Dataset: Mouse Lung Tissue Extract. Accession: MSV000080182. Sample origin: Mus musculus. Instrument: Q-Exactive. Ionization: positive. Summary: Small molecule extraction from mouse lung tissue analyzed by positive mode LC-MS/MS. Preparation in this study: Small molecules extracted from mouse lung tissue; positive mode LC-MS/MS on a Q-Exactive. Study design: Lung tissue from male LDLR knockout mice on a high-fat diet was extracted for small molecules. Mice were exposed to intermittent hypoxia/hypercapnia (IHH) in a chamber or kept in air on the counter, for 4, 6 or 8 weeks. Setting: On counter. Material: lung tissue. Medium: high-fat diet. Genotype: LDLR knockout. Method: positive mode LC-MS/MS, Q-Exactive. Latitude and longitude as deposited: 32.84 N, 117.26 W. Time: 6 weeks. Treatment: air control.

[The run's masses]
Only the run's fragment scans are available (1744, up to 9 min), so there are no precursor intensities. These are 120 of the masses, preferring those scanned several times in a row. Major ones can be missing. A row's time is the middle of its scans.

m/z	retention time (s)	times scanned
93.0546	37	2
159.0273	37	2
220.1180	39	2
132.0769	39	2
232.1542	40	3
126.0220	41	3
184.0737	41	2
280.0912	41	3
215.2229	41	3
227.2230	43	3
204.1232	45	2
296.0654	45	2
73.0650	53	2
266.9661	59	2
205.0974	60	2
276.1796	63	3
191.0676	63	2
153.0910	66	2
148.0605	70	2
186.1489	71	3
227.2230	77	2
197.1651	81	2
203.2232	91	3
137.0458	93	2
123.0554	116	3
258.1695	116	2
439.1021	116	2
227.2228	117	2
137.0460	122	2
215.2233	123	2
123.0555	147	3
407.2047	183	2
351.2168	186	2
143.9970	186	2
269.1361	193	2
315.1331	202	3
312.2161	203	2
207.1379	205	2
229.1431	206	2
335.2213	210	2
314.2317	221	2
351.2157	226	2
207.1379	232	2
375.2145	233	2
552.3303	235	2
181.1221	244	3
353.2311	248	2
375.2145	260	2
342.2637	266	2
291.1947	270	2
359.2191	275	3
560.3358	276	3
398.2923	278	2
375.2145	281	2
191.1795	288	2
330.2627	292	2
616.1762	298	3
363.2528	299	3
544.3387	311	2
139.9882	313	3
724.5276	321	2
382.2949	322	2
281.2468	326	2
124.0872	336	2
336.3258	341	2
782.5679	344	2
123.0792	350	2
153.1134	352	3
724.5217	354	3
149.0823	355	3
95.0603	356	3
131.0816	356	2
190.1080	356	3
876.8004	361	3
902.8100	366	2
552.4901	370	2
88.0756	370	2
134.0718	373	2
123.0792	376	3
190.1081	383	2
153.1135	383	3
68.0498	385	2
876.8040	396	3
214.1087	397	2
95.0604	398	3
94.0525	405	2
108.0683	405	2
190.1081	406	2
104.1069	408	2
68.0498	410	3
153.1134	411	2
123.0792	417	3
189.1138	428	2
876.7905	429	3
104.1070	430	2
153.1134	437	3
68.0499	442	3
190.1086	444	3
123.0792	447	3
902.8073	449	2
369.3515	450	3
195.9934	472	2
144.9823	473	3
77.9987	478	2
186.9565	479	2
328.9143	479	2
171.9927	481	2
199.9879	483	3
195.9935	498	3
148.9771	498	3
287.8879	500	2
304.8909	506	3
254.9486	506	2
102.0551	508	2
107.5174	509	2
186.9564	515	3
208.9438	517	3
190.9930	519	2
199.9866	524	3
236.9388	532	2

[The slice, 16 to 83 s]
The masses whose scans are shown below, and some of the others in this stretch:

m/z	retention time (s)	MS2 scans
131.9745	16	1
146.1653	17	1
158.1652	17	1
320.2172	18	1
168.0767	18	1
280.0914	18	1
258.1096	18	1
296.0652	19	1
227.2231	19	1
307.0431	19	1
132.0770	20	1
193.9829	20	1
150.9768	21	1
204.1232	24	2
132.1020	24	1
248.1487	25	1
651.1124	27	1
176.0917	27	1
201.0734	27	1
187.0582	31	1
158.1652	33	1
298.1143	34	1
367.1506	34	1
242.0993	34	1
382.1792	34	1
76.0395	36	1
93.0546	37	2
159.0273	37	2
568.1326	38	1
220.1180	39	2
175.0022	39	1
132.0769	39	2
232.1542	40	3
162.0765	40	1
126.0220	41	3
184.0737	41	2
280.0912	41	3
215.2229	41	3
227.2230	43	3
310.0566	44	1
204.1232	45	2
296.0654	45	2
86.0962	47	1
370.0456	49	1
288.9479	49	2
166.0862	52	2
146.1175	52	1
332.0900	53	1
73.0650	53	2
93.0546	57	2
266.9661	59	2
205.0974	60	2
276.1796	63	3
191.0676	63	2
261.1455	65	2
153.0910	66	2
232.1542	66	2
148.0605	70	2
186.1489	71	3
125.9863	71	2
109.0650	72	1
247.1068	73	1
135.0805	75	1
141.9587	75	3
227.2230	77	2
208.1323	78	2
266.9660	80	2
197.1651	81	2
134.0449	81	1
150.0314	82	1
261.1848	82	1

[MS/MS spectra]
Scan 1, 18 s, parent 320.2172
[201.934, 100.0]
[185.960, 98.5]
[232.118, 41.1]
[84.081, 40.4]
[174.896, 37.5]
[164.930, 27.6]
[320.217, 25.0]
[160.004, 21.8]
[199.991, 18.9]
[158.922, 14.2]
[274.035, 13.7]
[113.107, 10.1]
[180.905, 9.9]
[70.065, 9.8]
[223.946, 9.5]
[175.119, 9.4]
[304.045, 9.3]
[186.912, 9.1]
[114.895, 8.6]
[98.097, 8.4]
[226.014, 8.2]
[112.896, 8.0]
By mass alone: 113.107 C6H13N2+, 98.097 C6H12N+, 84.081 C5H10N+, 70.065 C4H8N+. Often a marker: 84.081 (lysine or pipecolate immonium); isomers are possible. No formula scored well. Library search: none.

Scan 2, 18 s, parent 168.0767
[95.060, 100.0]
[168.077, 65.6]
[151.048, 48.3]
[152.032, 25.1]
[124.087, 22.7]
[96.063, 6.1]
Likely Spinacine, O=C(O)C1Cc2[nH]cnc2CN1 (C7H9N3O2, [M+H]+). (p = 0.80). Class: Carboxylic acids and derivatives.
Peak assignments: 168.077 = C7H10N3O2+ (precursor); 124.087 = C6H10N3+ (loss of CO2); 95.060 = C5H7N2+ (loss of C2H3NO2)
Structure candidates for C7H9N3O2 [M+H]+, most likely first: Spinacine, O=C(O)C1Cc2[nH]cnc2CN1: 80%; none of these: 20%

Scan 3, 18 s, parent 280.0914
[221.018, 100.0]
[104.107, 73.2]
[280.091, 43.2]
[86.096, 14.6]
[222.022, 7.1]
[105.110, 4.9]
Best structure, with high confidence: Glycero-3-phosphocholine, C[N+](C)(C)CCOP(=O)([O-])OCC(O)CO (C8H20NO6P, [M+Na]+). (p = 0.98). Class: Glycerophospholipids.
Peak assignments: 280.091 = C8H20NNaO6P+ (precursor); 221.018 = C5H11NaO6P+ from *CCOP(=O)([O-])OCC(O)CO; 104.107 = C5H14NO+ choline; 86.096 = C5H12N+
Structure candidates for C8H20NO6P [M+Na]+, most likely first: Glycero-3-phosphocholine, C[N+](C)(C)CCOP(=O)([O-])OCC(O)CO: 98%; none of these: 2%

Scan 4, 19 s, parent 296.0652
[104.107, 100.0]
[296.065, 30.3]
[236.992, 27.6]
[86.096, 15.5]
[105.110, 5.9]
Comes out with scan 3, and the two masses fit one molecule, C8H20NO6P, as [M+Na]+ there and [M+K]+ here. Best structure, with high confidence: Glycero-3-phosphocholine, C[N+](C)(C)CCOP(=O)([O-])OCC(O)CO (C8H20NO6P, [M+K]+). (p = 0.95). Class: Glycerophospholipids.
Peak assignments: 296.065 = C8H20KNO6P+ (precursor); 236.992 = C5H11KO6P+ from *CCOP(=O)([O-])OCC(O)CO; 104.107 = C5H14NO+ choline; 86.096 = C5H12N+
Structure candidates for C8H20NO6P [M+K]+, most likely first: Glycero-3-phosphocholine, C[N+](C)(C)CCOP(=O)([O-])OCC(O)CO: 95%; none of these: 5%

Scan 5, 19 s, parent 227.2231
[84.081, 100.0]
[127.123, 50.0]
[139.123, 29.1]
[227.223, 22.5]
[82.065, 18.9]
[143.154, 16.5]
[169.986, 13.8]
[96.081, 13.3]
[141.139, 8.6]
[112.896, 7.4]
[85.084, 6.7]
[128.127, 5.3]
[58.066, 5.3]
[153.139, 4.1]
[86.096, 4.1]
C12H27N4+; most likely C12H26N4 as [M+H]+. No structure assigned. (p = 0.97).
Peak assignments: 227.223 = C12H27N4+ (precursor); 153.139 = C9H17N2+ (loss of C3H10N2); 143.154 = C8H19N2+ (loss of C4H8N2); 141.139 = C8H17N2+ (loss of C4H10N2); 139.123 = C8H15N2+ (loss of C4H12N2); 127.123 = C7H15N2+; 96.081 = C6H10N+; 86.096 = C5H12N+; 84.081 = C5H10N+; 82.065 = C5H8N+; 58.066 = C3H8N+
Structure candidates for C12H26N4 [M+H]+, most likely first: 1,5,9,13-tetrazacyclohexadec-13-ene, C1=NCCCNCCCNCCCNCC1: 28%; 2-[4-(1,3-diazinan-2-yl)butyl]-1,3-diazinane, C1CNC(CCCCC2NCCCN2)NC1: 6%; 1,4,8,11-tetrazabicyclo[6.6.2]hexadecane, C1CNCCN2CCCNCCN(C1)CC2: 5%; 1-[4-(1,3-diazinan-2-yl)butyl]-1,3-diazinane, C1CNC(CCCCN2CCCNC2)NC1: 3%; none of these: 58%

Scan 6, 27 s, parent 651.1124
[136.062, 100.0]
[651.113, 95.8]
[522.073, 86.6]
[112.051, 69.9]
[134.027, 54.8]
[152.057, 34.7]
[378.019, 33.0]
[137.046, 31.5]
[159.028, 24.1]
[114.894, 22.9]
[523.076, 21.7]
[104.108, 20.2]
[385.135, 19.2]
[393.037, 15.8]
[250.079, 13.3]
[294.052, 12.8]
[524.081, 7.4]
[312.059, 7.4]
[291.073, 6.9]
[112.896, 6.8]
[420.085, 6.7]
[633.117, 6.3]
Neutral losses: C5H7NO3 to 522.073. By mass alone: 104.108 C5H14NO+. Often a marker: 104.108 (choline); isomers are possible. No formula scored well. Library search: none.

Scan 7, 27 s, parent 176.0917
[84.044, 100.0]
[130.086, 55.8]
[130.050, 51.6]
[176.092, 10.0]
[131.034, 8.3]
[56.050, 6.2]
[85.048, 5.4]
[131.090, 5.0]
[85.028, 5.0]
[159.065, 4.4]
Likely Poly(gamma-ethyl L-glutamate), CCOC(=O)CCC(N)C(=O)O (C7H13NO4, [M+H]+). (p = 0.77). Class: Carboxylic acids and derivatives.
Peak assignments: 176.092 = C7H14NO4+ (precursor); 159.065 = C7H11O4+ (loss of NH3); 131.034 = C5H7O4+ (loss of C2H7N); 130.086 = C6H12NO2+ (loss of CH2O2); 130.050 = C5H8NO3+ (loss of C2H6O); 85.028 = C4H5O2+ (loss of C3H9NO2); 84.044 = C4H6NO+ (loss of C3H8O3); 56.050 = C3H6N+
Structure candidates for C7H13NO4 [M+H]+, most likely first: Poly(gamma-ethyl L-glutamate), CCOC(=O)CCC(N)C(=O)O: 77%; none of these: 23%

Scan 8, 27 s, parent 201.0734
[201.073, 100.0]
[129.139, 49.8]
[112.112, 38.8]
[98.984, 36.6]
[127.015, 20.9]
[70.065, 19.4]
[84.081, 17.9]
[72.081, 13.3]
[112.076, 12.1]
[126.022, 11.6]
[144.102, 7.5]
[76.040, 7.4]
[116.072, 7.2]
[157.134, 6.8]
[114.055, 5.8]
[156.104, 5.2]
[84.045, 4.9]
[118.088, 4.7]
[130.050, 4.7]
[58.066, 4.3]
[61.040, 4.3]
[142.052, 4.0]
By mass alone: 130.050 C5H8NO3+, 84.045 C4H6NO+, 76.040 C2H6NO2+, 70.065 C4H8N+, 58.066 C3H8N+. Often a marker: 70.065 (proline immonium); isomers are possible. No formula scored well. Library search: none.

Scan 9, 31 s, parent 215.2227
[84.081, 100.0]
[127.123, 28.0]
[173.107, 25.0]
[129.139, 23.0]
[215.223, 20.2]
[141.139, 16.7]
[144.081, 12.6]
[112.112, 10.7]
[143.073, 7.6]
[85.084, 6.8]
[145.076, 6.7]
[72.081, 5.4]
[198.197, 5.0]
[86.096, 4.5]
C11H27N4+; most likely C11H26N4 as [M+H]+. No structure assigned. (p = 0.93).
Peak assignments: 215.223 = C11H27N4+ (precursor); 198.197 = C11H24N3+ (loss of NH3); 141.139 = C8H17N2+ (loss of C3H10N2); 129.139 = C7H17N2+ (loss of C4H10N2); 127.123 = C7H15N2+ (loss of C4H12N2); 112.112 = C7H14N+; 86.096 = C5H12N+; 84.081 = C5H10N+; 72.081 = C4H10N+
Structure candidates for C11H26N4 [M+H]+, most likely first: C=NCCCNCCCCNCCCN: 24%; CC(=N)CCNCCCCNCCCN (in silico): 3%; none of these: 73%

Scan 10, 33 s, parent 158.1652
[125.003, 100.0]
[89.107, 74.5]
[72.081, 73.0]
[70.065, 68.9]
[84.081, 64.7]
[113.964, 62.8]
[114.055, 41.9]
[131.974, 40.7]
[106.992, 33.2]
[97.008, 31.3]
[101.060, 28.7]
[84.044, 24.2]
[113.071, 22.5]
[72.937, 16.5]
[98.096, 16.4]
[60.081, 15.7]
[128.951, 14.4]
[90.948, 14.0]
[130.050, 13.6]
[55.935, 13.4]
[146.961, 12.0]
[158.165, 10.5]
Ion formula probably C8H20N3+. The call may need more than this one scan. Much of the strong signal is not assigned to this ion.

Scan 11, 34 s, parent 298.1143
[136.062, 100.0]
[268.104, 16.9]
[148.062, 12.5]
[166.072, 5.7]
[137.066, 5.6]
The ion is C11H16N5O5+. (p = 1.00). Class: Purine nucleosides.
Peak assignments: 268.104 = C10H14N5O4+ (loss of CH2O); 166.072 = C6H8N5O+; 148.062 = C6H6N5+; 136.062 = C5H6N5+

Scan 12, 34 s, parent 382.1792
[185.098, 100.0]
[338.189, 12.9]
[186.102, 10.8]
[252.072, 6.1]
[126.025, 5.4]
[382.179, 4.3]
Likely metal adduct ion. (p = 0.53)

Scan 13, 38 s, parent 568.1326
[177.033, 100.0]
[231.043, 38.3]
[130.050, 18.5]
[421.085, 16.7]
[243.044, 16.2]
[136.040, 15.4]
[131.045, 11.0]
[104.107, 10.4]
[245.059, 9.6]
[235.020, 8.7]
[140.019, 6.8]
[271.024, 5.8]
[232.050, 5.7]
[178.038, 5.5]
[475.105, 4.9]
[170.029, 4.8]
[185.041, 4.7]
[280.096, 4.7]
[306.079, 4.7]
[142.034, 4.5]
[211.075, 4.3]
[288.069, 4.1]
By mass alone: 130.050 C5H8NO3+, 104.107 C5H14NO+. No formula scored well. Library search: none.

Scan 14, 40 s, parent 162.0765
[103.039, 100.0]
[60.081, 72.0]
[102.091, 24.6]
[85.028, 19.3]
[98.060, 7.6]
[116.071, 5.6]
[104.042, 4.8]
The ion is C6H12NO4+. (p = 1.00).
Peak assignments: 116.071 = C5H10NO2+ (loss of CH2O2); 103.039 = C4H7O3+ (loss of C2H5NO); 98.060 = C5H8NO+ (loss of CH2O2 + H2O); 85.028 = C4H5O2+ (loss of C2H7NO2); 60.081 = C3H10N+
Structure candidates for C6H11NO4 [M+H]+, most likely first: 3-aminoadipic acid, NC(CCC(=O)O)CC(=O)O: 5%; Aminoadipate, NC(CCCC(=O)O)C(=O)O: 4%; 6-amino-4-hydroxy-6-oxohexanoic acid, NC(=O)CC(O)CCC(=O)O: 4%; none of these: 87%

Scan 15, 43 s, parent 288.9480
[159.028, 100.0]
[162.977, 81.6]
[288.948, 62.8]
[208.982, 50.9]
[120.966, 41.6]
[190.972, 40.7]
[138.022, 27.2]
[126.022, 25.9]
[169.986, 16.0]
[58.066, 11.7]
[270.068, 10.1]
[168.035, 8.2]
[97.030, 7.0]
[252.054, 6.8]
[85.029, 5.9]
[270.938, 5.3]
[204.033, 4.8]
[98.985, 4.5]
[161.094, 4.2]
Ion formula probably C9H7O5P2S+. (p = 0.71).
Peak assignments: 288.948 = C9H7O5P2S+ (precursor); 270.938 = C9H5O4P2S+ (loss of H2O); 97.030 = C5H5O2+

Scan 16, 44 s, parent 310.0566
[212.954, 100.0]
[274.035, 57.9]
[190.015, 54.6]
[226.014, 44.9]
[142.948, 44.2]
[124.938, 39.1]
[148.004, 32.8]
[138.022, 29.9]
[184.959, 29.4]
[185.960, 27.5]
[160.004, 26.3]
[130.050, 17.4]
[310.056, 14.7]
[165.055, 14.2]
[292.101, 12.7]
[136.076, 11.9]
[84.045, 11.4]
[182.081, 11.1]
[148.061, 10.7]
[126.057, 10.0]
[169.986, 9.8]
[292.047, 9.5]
C8H17NNaO8S+; most likely C8H17NO8S as [M+Na]+. No structure assigned. This ion alone may not settle the call. (p = 0.90).
Peak assignments: 310.056 = C8H17NNaO8S+ (precursor); 292.047 = C8H15NNaO7S+ (loss of H2O); 190.015 = C4H9NNaO4S+; 148.061 = C5H10NO4+; 148.004 = C2H7NNaO3S+; 138.022 = C3H8NO3S+; 136.076 = C8H10NO+; 130.050 = C5H8NO3+; 84.045 = C4H6NO+

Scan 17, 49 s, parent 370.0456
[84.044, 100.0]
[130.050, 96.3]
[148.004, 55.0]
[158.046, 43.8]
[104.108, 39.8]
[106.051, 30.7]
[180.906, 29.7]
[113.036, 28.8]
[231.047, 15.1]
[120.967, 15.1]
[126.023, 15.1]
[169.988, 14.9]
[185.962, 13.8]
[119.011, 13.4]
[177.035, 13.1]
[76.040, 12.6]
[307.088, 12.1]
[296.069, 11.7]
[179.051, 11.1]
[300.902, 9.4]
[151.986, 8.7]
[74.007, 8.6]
By mass alone: 130.050 C5H8NO3+, 104.108 C5H14NO+, 84.044 C4H6NO+, 76.040 C2H6NO2+. Often a marker: 104.108 (choline), 84.044 (glutamate or glutamine fragment); isomers are possible. No formula scored well. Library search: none.

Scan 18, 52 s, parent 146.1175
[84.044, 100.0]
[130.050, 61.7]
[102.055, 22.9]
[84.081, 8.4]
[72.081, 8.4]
The ion is C7H16NO2+. (p = 1.00).
Peak assignments: 102.055 = C4H8NO2+ (loss of C3H8); 84.081 = C5H10N+ (loss of C2H6O2); 84.044 = C4H6NO+; 72.081 = C4H10N+ (loss of C3H6O2)

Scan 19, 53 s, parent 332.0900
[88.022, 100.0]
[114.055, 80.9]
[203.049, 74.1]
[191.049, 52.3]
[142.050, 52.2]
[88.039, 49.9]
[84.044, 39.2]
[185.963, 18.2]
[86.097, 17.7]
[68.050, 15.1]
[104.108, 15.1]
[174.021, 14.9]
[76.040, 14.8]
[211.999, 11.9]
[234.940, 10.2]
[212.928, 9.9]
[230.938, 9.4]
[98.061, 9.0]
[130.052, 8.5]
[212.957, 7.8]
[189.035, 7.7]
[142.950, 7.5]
C12H18N3O6S+; most likely C12H17N3O6S as [M+H]+. No structure assigned. (p = 0.79). Class: Carboxylic acids and derivatives.
Peak assignments: 203.049 = C7H11N2O3S+; 191.049 = C6H11N2O3S+; 174.021 = C6H8NO3S+; 142.050 = C6H8NO3+; 114.055 = C5H8NO2+; 104.108 = C5H14NO+; 98.061 = C5H8NO+; 88.039 = C3H6NO2+; 88.022 = C3H6NS+; 86.097 = C5H12N+; 84.044 = C4H6NO+; 76.040 = C2H6NO2+; 68.050 = C4H6N+

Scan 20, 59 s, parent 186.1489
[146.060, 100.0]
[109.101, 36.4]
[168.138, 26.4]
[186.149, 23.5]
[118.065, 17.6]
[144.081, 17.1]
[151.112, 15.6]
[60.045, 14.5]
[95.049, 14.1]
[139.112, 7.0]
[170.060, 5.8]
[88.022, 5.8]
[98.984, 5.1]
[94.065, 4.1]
C10H20NO2+; most likely C10H19NO2 as [M+H]+. No structure assigned. Much of the strong signal is not assigned to this ion.

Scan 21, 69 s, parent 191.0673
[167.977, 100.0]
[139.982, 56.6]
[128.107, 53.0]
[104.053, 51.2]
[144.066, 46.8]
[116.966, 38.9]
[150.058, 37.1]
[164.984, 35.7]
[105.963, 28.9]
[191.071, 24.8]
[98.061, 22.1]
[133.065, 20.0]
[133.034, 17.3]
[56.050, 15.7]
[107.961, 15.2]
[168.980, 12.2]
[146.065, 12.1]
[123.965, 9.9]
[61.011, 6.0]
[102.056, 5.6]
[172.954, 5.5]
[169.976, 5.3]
By mass alone: 144.066 C6H10NO3+, 102.056 C4H8NO2+, 56.050 C3H6N+. No formula scored well. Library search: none.

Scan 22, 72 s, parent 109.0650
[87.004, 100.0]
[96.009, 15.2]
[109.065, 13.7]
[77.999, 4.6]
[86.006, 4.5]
Ion formula probably C7H9O+. May be an in-source fragment. Much of the strong signal is not assigned to this ion.

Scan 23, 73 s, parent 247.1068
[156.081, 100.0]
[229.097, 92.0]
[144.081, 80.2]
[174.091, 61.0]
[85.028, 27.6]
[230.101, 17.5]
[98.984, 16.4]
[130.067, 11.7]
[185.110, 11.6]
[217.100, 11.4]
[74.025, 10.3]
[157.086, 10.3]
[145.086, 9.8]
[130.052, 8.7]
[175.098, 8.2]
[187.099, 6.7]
C13H15N2O3+; most likely C13H14N2O3 as [M+H]+. No structure assigned. (p = 0.95).
Peak assignments: 229.097 = C13H13N2O2+ (loss of H2O); 174.091 = C11H12NO+ (loss of C2H3NO2); 156.081 = C11H10N+ (loss of C2H5NO3); 144.081 = C10H10N+; 85.028 = C4H5O2+; 74.025 = C2H4NO2+
Structure candidates for C13H14N2O3 [M+H]+, most likely first: O=C(O)C1Cc2c([nH]c3ccccc23)C(CO)N1: 48%; O=C(O)C1Cc2c([nH]c3ccccc23)CN1CO: 4%; none of these: 48%

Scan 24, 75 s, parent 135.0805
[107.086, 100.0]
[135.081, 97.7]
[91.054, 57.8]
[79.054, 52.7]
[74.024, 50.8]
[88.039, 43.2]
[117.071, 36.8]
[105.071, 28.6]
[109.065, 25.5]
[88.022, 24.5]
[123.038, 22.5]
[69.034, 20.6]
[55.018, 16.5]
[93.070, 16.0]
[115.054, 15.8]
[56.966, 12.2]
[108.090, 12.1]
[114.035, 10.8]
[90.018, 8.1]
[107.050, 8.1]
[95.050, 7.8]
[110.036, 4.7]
C9H11O+; most likely C9H10O as [M+H]+. No structure assigned. (p = 0.90).
Peak assignments: 135.081 = C9H11O+ (precursor); 109.065 = C7H9O+ (loss of C2H2); 107.086 = C8H11+ (loss of CO); 107.050 = C7H7O+ (loss of C2H4); 105.071 = C8H9+ (loss of CH2O); 95.050 = C6H7O+ (loss of C3H4); 93.070 = C7H9+ (loss of C2H2O); 91.054 = C7H7+ (loss of C2H4O); 79.054 = C6H7+ (loss of C3H4O); 69.034 = C4H5O+ (loss of C5H6); 55.018 = C3H3O+ (loss of C6H8)
Structure candidates for C9H10O [M+H]+, most likely first: Cinnamic alcohol, OCC=Cc1ccccc1: 38%; 2-Phenylpropanal, CC(C=O)c1ccccc1: 8%; none of these: 54%

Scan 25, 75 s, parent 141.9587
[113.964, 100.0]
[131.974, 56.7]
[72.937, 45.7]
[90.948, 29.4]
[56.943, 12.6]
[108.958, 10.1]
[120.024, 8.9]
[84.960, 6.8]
Likely inorganic or metal-containing ion. (p = 0.80)

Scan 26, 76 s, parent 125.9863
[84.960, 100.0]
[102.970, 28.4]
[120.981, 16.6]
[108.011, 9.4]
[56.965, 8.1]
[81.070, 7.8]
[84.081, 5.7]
Reads as calcium adduct ion (CaC3H4NO2+). (p = 0.65)

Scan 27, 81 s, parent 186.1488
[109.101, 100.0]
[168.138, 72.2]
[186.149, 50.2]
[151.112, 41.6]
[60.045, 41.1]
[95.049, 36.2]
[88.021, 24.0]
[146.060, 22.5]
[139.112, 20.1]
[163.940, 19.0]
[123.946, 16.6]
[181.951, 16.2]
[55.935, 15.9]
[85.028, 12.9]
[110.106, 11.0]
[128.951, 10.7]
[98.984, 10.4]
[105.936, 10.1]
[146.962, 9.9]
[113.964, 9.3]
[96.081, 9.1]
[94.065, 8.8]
C10H20NO2+; most likely C10H19NO2 as [M+H]+. No structure assigned. (p = 0.82).
Peak assignments: 186.149 = C10H20NO2+ (precursor); 168.138 = C10H18NO+ (loss of H2O); 151.112 = C10H15O+ (loss of H2O + NH3); 139.112 = C9H15O+ (loss of CH5NO); 109.101 = C8H13+ (loss of C2H7NO2); 96.081 = C6H10N+ (loss of C4H10O2); 95.049 = C6H7O+; 94.065 = C6H8N+; 85.028 = C4H5O2+; 60.045 = C2H6NO+
Structure candidates for C10H19NO2 [M+H]+, most likely first: Atagabalin, CC1CC(CN)(CC(=O)O)CC1C: 44%; none of these: 56%

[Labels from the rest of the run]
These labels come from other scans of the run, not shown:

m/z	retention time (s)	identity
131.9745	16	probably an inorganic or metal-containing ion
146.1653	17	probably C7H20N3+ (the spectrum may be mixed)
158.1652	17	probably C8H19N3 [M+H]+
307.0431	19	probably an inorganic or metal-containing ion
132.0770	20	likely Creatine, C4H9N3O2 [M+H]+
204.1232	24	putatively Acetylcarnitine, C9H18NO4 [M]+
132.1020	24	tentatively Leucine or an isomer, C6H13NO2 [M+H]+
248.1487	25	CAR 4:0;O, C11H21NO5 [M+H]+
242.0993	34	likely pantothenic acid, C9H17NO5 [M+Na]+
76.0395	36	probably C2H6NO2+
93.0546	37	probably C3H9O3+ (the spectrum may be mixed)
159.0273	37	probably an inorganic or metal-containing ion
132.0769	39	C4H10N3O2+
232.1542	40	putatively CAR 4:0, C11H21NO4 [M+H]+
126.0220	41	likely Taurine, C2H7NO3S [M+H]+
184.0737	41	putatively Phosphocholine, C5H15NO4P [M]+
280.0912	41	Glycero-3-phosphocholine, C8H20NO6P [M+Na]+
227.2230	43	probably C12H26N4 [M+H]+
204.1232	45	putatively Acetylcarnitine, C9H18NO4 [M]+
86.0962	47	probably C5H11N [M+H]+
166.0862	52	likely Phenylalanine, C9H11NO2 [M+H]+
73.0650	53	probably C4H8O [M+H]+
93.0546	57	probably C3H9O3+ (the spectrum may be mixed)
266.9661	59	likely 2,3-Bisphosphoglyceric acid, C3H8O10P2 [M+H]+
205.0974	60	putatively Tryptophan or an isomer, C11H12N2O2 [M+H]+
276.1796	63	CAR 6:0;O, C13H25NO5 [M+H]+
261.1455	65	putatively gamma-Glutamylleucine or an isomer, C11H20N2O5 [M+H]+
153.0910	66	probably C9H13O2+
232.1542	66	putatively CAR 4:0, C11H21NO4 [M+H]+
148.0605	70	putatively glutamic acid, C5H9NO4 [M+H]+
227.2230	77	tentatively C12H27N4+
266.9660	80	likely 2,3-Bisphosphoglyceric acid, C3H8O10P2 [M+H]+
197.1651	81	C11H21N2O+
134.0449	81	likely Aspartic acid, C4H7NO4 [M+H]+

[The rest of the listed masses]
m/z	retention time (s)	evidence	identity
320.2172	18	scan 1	unknown
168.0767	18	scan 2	likely Spinacine, C7H9N3O2 [M+H]+
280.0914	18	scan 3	Glycero-3-phosphocholine, C8H20NO6P [M+Na]+
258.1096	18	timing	probably [M+H]+ of the molecule that gives 280.0914 (Glycero-3-phosphocholine)
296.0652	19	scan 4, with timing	probably [M+K]+ of the molecule that gives 280.0914 (Glycero-3-phosphocholine)
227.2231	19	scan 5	probably C12H26N4 [M+H]+
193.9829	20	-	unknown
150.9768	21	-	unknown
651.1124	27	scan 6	unknown
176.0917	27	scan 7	likely Poly(gamma-ethyl L-glutamate), C7H13NO4 [M+H]+
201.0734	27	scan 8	unknown
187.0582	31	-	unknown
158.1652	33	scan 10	tentatively C8H20N3+ (the spectrum may be mixed)
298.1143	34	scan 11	C11H16N5O5+
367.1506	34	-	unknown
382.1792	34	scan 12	probably a metal adduct ion
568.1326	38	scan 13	unknown
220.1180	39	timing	probably [M+H]+ of the molecule that gives 242.0993 (likely pantothenic acid)
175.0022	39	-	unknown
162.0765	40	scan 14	C6H12NO4+
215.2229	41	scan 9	probably C11H26N4 [M+H]+
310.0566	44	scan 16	probably C8H17NO8S [M+Na]+
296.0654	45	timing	probably [M+K]+ of the molecule that gives 280.0912 (Glycero-3-phosphocholine)
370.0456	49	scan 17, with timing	probably [M+K]+ of the molecule that gives 332.0900 (C12H17N3O6S)
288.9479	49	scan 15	tentatively C9H7O5P2S+
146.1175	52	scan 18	C7H16NO2+
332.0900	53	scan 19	probably C12H17N3O6S [M+H]+
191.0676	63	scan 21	unknown
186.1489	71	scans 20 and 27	probably C10H19NO2 [M+H]+ (the spectrum may be mixed)
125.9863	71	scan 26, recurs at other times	probably a calcium adduct ion (perhaps background, or a peak's tail)
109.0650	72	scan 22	tentatively C7H9O+ (the spectrum may be mixed)
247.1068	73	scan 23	probably C13H14N2O3 [M+H]+
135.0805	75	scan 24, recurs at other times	probably C9H10O [M+H]+ (perhaps background, or a peak's tail)
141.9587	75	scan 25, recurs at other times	probably an inorganic or metal-containing ion (perhaps background, or a peak's tail)
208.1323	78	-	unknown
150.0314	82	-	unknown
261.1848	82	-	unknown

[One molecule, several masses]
- At 18 s, 3 masses probably come from one molecule, Glycero-3-phosphocholine (C8H20NO6P): 280.0914 [M+Na]+, 258.1096 [M+H]+ and 296.0652 [M+K]+.
- At 34 s, 2 masses probably come from one molecule, likely pantothenic acid (C9H17NO5): 242.0993 [M+Na]+ and 220.1180 [M+H]+.
- At 41 s, 2 masses probably come from one molecule, Glycero-3-phosphocholine (C8H20NO6P): 280.0912 [M+Na]+ and 296.0654 [M+K]+.
- At 53 s, 2 masses probably come from one molecule, C12H17N3O6S: 332.0900 [M+H]+ and 370.0456 [M+K]+.